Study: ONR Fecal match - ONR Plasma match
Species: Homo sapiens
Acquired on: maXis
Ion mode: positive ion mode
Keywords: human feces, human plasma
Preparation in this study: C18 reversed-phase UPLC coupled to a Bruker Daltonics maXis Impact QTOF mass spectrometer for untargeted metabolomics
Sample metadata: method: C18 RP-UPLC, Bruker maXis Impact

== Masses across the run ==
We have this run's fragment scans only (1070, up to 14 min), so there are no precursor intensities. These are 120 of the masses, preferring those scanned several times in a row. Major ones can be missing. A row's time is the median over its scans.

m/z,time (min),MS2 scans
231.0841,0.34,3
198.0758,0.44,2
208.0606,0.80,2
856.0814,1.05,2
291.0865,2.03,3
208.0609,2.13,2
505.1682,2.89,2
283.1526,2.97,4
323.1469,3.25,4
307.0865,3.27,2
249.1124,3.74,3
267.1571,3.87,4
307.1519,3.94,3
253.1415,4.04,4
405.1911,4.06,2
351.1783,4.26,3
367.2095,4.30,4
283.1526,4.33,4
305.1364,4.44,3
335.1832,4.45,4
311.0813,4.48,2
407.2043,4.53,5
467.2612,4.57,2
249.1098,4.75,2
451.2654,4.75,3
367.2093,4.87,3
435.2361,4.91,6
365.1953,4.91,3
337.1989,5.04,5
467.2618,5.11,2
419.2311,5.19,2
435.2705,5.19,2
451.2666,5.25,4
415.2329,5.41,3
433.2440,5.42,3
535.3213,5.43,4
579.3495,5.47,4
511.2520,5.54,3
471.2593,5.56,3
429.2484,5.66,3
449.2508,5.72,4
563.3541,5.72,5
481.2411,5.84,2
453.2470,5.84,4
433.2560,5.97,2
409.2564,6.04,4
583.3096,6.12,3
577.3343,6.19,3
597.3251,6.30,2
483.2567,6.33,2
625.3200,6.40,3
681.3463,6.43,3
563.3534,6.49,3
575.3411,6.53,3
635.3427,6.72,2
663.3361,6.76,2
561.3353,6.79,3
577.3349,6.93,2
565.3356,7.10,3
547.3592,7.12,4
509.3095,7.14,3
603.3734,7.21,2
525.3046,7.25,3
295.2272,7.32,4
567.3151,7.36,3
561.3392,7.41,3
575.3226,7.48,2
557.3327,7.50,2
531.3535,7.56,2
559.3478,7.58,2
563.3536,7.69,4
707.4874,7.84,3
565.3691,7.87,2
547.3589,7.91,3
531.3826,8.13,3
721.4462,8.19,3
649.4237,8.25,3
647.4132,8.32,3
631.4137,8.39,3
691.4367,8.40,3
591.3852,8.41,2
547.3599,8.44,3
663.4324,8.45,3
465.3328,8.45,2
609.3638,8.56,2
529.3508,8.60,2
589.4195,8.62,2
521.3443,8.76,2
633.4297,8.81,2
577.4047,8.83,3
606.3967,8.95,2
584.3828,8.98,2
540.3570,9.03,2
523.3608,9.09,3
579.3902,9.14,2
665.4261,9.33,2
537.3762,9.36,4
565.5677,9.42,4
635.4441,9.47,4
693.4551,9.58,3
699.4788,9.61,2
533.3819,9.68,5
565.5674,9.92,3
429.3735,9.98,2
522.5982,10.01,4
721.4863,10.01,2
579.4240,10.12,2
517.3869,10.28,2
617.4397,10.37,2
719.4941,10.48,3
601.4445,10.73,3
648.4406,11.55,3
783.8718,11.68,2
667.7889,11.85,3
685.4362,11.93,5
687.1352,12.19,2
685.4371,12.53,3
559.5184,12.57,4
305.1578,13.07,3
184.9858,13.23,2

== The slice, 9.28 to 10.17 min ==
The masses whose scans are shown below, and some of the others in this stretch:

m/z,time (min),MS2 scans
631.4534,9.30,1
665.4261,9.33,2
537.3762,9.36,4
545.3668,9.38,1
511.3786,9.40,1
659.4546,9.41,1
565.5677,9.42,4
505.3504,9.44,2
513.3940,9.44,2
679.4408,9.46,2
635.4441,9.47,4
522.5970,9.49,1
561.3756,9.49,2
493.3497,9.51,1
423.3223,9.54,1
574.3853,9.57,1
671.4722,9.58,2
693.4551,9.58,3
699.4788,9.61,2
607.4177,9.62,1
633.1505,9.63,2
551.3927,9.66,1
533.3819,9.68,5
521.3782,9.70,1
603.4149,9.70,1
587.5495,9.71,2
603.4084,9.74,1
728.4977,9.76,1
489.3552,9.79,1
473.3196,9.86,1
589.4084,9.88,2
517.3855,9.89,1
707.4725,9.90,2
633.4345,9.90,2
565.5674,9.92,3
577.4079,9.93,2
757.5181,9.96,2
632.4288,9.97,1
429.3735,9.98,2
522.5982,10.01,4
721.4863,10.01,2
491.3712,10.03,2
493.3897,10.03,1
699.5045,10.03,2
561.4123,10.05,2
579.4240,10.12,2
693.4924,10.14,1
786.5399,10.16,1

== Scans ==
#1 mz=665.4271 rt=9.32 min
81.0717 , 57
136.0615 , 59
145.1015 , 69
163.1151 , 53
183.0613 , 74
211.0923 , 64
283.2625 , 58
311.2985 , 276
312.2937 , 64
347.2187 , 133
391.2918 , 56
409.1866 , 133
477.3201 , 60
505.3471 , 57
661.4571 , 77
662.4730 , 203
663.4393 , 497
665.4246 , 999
By mass alone: 145.1015 C11H13+, 136.0615 C5H6N5+. No formula scored well. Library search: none.

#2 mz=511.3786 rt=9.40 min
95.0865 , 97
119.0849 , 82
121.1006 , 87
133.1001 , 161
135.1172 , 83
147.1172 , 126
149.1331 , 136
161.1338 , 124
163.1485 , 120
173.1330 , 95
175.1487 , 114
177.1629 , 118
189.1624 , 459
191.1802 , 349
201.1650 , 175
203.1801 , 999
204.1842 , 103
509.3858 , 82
Ion formula C33H51O4+; adduct and structure open. Confidence 1.00. Likely class: Prenol lipids.
Assigned peaks: 203.1801 C15H23+; 201.1650 C15H21+; 191.1802 C14H23+; 175.1487 C13H19+; 173.1330 C13H17+; 163.1485 C12H19+; 149.1331 C11H17+; 147.1172 C11H15+; 135.1172 C10H15+; 121.1006 C9H13+; 119.0849 C9H11+; 95.0865 C7H11+

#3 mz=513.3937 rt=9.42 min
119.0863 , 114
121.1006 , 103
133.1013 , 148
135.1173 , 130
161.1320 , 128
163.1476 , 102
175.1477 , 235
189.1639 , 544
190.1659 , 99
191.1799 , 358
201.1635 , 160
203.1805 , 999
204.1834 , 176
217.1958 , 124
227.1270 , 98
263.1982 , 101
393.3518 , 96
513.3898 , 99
Ion formula C33H53O4+; adduct and structure open. Confidence 1.00. Likely class: Prenol lipids.
Assigned peaks: 513.3898 C33H53O4+ (precursor); 393.3518 C29H45+ loss of C4H8O4; 217.1958 C16H25+; 203.1805 C15H23+; 201.1635 C15H21+; 191.1799 C14H23+; 189.1639 C14H21+; 175.1477 C13H19+; 163.1476 C12H19+; 161.1320 C12H17+; 135.1173 C10H15+; 133.1013 C10H13+; 121.1006 C9H13+; 119.0863 C9H11+

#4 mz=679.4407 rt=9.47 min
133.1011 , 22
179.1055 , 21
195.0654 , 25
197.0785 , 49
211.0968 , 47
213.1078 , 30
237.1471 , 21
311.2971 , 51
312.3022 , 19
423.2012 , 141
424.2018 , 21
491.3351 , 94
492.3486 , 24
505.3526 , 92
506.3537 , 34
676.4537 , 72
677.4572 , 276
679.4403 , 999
Ion formula C36H64NaO10+; adduct and structure open.

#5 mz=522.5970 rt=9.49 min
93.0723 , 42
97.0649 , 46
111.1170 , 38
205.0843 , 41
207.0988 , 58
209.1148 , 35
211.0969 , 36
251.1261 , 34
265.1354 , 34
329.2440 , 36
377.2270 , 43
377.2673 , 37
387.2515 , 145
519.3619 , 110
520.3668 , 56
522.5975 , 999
Ion formula probably C36H76N+. This scan alone may not settle the call.

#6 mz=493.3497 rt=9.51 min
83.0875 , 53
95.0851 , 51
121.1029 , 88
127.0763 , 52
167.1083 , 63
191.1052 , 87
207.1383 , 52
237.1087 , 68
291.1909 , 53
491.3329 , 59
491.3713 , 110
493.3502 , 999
Ion formula probably C27H50NaO6+.

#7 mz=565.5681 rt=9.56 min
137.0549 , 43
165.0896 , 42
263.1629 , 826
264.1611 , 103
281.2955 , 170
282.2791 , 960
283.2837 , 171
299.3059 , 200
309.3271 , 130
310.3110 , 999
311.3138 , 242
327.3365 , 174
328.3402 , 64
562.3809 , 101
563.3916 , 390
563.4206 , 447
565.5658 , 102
[M+H]+ of C36H72N2O2; a weak lead is N-[2-(hexadecanoylamino)ethyl]octadecanamide, CCCCCCCCCCCCCCCCCC(=O)NCCNC(=O)CCCCCCCCCCCCCCC or something close to it. This scan alone may not settle the call. Confidence 0.69.
Assigned peaks: 565.5658 C36H73N2O2+ (precursor); 327.3365 C20H43N2O+; 310.3110 C20H40NO+; 309.3271 C20H41N2+; 299.3059 C18H39N2O+; 282.2791 C18H36NO+; 281.2955 C18H37N2+

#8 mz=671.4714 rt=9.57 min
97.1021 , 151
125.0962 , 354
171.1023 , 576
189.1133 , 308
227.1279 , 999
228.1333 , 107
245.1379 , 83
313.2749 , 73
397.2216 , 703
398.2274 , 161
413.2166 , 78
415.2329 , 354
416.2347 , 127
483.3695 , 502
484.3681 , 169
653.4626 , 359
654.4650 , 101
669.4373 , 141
Ion formula probably C37H67O10+.
Assigned peaks: 653.4626 C37H65O9+ loss of H2O; 483.3695 C28H51O6+ loss of C9H16O4; 415.2329 C21H35O8+; 413.2166 C21H33O8+; 397.2216 C21H33O7+; 313.2749 C19H37O3+; 245.1379 C12H21O5+; 227.1279 C12H19O4+; 189.1133 C9H17O4+; 171.1023 C9H15O3+; 97.1021 C7H13+

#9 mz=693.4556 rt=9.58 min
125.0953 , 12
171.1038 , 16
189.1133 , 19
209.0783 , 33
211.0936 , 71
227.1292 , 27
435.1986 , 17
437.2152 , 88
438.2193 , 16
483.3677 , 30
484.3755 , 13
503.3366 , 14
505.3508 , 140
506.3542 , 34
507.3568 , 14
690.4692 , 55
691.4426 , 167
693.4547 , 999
Ion formula C37H66NaO10+; adduct and structure open. Confidence 0.98. Likely class: Glycerolipids.
Assigned peaks: 693.4547 C37H66NaO10+ (precursor); 505.3508 C28H50NaO6+ loss of C9H16O4; 503.3366 C28H48NaO6+ loss of C9H18O4; 437.2152 C21H34NaO8+; 435.1986 C21H32NaO8+; 211.0936 C9H16NaO4+; 209.0783 C9H14NaO4+; 189.1133 C9H17O4+

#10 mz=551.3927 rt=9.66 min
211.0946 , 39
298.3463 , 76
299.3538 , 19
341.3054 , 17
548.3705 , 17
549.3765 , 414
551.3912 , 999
Ion formula probably C30H56NaO7+.

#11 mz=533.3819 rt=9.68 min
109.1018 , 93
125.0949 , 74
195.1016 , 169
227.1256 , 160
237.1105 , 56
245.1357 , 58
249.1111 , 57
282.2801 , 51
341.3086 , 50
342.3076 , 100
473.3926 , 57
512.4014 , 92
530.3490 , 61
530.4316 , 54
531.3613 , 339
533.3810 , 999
Ion formula probably C30H54NaO6+. Another ion of the same compound would help confirm this.

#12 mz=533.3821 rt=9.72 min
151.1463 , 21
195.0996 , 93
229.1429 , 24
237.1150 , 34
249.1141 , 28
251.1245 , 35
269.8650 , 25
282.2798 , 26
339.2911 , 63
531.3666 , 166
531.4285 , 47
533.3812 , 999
Ion formula probably C30H54NaO6+. Another ion of the same compound would help confirm this.

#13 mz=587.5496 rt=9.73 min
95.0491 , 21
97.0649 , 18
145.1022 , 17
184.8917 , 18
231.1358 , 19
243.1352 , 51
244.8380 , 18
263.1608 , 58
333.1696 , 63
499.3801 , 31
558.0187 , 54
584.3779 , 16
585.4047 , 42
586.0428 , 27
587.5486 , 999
Ion formula C36H72N2NaO2+; adduct and structure open. Another ion of the same compound would help confirm this.

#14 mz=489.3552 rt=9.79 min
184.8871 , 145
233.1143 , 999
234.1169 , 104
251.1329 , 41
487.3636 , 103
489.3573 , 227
C28H50NaO5+; most likely C28H50O5 as [M+Na]+. No structure assigned. Confidence 0.92.
Assigned peaks: 489.3573 C28H50NaO5+ (precursor); 233.1143 C12H18NaO3+

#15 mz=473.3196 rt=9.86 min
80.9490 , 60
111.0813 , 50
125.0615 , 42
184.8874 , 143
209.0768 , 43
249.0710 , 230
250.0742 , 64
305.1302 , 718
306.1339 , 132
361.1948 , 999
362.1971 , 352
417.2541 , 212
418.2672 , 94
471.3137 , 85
C29H46O3P+; most likely C29H45O3P as [M+H]+. No structure assigned.

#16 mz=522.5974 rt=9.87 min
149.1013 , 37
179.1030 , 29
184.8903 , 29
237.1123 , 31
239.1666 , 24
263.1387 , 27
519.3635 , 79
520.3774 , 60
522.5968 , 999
Ion formula probably C36H76N+.

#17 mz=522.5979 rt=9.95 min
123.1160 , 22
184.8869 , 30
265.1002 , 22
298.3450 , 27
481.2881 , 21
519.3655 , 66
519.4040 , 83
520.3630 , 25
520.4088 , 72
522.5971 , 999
Ion formula probably C36H76N+.

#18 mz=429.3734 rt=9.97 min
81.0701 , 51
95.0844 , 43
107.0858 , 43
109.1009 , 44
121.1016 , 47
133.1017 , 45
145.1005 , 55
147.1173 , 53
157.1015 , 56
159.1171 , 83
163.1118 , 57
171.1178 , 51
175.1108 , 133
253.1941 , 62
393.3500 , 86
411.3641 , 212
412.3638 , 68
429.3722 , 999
Ion formula C29H49O2+; adduct and structure open.

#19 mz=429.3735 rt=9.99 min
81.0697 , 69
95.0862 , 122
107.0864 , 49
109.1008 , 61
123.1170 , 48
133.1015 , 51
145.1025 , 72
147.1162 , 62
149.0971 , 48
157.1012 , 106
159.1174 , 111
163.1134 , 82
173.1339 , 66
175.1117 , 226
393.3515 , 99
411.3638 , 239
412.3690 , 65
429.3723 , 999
[M+H]+ of C29H48O2; a weak lead is CCC(CCC(C)C1CCC2C3C(=O)C=C4CC(O)CCC4(C)C3CCC12C)C(C)C or something close to it. Confidence 0.51. Likely class: Steroids and steroid derivatives.
Chance of each structure for C29H48O2 [M+H]+: CCC(CCC(C)C1CCC2C3C(=O)C=C4CC(O)CCC4(C)C3CCC12C)C(C)C: 0.24; 6alpha-hydroxystigmast-4-en-3-one, CCC(CCC(C)C1CCC2C3CC(O)C4=CC(=O)CCC4(C)C3CCC12C)C(C)C: 0.10; CCC(CCC(C)C1CCC2C3C(C=O)=C4CC(O)CCC4(C)C3CCC12C)C(C)C: 0.05; not listed: 0.61
Assigned peaks: 429.3723 C29H49O2+ (precursor); 411.3638 C29H47O+ loss of H2O; 393.3515 C29H45+ loss of 2 H2O; 175.1117 C12H15O+; 159.1174 C12H15+; 157.1012 C12H13+; 149.0971 C10H13O+; 147.1162 C11H15+; 133.1015 C10H13+; 123.1170 C9H15+; 109.1008 C8H13+; 107.0864 C8H11+; 95.0862 C7H11+; 81.0697 C6H9+

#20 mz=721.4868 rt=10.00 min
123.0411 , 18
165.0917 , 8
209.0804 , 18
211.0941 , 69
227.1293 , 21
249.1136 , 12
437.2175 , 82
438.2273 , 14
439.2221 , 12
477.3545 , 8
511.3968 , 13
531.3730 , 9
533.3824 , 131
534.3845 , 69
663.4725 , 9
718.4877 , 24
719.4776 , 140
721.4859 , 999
Ion formula probably C39H70NaO10+. Another ion of the same compound would help confirm this.

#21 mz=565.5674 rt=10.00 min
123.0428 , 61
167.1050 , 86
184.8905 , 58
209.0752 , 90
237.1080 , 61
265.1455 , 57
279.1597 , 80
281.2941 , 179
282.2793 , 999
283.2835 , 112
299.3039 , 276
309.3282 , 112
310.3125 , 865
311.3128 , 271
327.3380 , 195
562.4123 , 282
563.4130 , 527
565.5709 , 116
Ion formula probably C36H73N2O2+. The call may need more than this one scan.

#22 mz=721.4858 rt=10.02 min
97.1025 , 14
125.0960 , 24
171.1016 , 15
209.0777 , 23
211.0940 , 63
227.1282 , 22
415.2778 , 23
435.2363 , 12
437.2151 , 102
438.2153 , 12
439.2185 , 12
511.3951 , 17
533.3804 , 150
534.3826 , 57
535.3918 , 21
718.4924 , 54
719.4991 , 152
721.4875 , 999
Ion formula probably C39H70NaO10+. This scan alone may not settle the call.

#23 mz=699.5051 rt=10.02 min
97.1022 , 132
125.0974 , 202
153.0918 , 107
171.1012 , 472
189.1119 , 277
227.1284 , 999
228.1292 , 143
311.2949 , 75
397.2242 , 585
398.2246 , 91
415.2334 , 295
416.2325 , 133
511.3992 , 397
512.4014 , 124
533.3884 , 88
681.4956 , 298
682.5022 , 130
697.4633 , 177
C39H71O10+; most likely C39H70O10 as [M+H]+. No structure assigned. Confidence 0.84.
Assigned peaks: 682.5022 C39H70O9+•; 681.4956 C39H69O9+ loss of H2O; 511.3992 C30H55O6+ loss of C9H16O4; 415.2334 C21H35O8+; 311.2949 C20H39O2+; 227.1284 C12H19O4+; 189.1119 C9H17O4+; 171.1012 C9H15O3+; 153.0918 C9H13O2+; 97.1022 C7H13+

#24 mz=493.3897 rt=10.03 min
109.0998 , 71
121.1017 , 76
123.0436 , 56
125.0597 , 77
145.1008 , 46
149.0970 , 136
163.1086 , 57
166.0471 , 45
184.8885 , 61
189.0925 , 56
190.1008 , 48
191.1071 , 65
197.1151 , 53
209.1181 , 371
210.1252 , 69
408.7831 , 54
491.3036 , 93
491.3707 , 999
By mass alone: 125.0597 C7H9O2+, 121.1017 C9H13+. No formula scored well. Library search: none.

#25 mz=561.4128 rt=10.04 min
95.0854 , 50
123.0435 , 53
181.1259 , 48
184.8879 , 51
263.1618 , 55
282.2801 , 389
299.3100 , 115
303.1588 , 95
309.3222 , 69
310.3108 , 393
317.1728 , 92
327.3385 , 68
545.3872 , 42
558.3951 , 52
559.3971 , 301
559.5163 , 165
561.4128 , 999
By mass alone: 95.0854 C7H11+. No formula scored well. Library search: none.

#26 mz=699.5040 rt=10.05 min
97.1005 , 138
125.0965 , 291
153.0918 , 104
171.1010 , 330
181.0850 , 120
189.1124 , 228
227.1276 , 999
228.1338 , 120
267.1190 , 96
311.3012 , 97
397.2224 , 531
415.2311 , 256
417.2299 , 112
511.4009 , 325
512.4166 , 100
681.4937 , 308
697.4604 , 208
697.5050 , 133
Ion formula probably C39H71O10+.
Assigned peaks: 681.4937 C39H69O9+ loss of H2O; 511.4009 C30H55O6+ loss of C9H16O4; 397.2224 C21H33O7+; 227.1276 C12H19O4+; 189.1124 C9H17O4+; 171.1010 C9H15O3+; 153.0918 C9H13O2+; 97.1005 C7H13+

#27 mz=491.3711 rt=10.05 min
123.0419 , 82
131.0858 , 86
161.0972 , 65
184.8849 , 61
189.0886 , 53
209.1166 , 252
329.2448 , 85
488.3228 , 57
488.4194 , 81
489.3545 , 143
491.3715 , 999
By mass alone: 131.0858 C10H11+. No formula scored well. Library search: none.

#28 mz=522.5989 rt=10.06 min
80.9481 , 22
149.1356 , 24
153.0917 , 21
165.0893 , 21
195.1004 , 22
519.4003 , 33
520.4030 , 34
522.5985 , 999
Ion formula probably C36H76N+. This scan alone may not settle the call.

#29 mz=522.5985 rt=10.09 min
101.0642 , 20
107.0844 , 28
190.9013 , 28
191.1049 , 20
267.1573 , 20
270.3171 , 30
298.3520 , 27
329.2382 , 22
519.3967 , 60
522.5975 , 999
Ion formula probably C36H76N+. This scan alone may not settle the call.

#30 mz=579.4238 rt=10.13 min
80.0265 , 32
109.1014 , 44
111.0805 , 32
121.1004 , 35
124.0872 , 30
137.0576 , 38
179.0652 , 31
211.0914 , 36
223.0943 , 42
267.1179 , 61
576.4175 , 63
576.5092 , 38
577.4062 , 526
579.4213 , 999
By mass alone: 124.0872 C6H10N3+, 111.0805 C7H11O+, 109.1014 C8H13+. No formula scored well. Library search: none.

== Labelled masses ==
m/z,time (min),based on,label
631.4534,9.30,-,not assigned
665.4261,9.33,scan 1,not assigned
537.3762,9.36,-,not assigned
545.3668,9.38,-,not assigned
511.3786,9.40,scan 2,C33H51O4+
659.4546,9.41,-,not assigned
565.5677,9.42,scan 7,"tentatively N-[2-(hexadecanoylamino)ethyl]octadecanamide or an isomer, C36H72N2O2 [M+H]+, usually a lab contaminant"
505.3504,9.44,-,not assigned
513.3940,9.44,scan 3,C33H53O4+
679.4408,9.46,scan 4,probably C36H64NaO10+
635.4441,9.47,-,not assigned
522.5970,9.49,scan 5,tentatively C36H76N+
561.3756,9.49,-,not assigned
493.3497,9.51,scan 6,tentatively C27H50NaO6+
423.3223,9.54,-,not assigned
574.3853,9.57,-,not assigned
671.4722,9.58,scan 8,tentatively C37H67O10+
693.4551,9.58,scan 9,C37H66NaO10+
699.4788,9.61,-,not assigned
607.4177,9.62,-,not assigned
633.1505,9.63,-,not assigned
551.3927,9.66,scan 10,tentatively C30H56NaO7+
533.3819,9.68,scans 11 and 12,tentatively C30H54NaO6+
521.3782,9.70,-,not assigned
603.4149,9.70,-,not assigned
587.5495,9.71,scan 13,probably C36H72N2NaO2+
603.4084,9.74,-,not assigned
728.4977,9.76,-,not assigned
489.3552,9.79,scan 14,probably C28H50O5 [M+Na]+
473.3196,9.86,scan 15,probably C29H45O3P [M+H]+
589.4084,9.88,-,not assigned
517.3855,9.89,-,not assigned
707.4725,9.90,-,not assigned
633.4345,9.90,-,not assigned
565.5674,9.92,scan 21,tentatively C36H73N2O2+
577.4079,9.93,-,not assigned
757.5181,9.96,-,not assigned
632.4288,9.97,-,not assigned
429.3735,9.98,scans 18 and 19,"tentatively CCC(CCC(C)C1CCC2C3C(=O)C=C4CC(O)CCC4(C)C3CCC12C)C(C)C or an isomer, C29H48O2 [M+H]+"
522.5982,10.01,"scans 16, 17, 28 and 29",tentatively C36H76N+
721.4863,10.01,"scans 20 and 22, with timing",probably [M+Na]+ of the molecule that gives 699.5045 (C39H70O10)
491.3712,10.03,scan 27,not assigned
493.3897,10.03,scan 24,not assigned
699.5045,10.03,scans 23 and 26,probably C39H70O10 [M+H]+
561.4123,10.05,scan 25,not assigned
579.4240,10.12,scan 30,not assigned
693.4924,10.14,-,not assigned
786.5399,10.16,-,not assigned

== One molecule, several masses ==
- At 10.03 min, 2 masses probably come from one molecule, C39H70O10: 699.5045 [M+H]+ and 721.4863 [M+Na]+.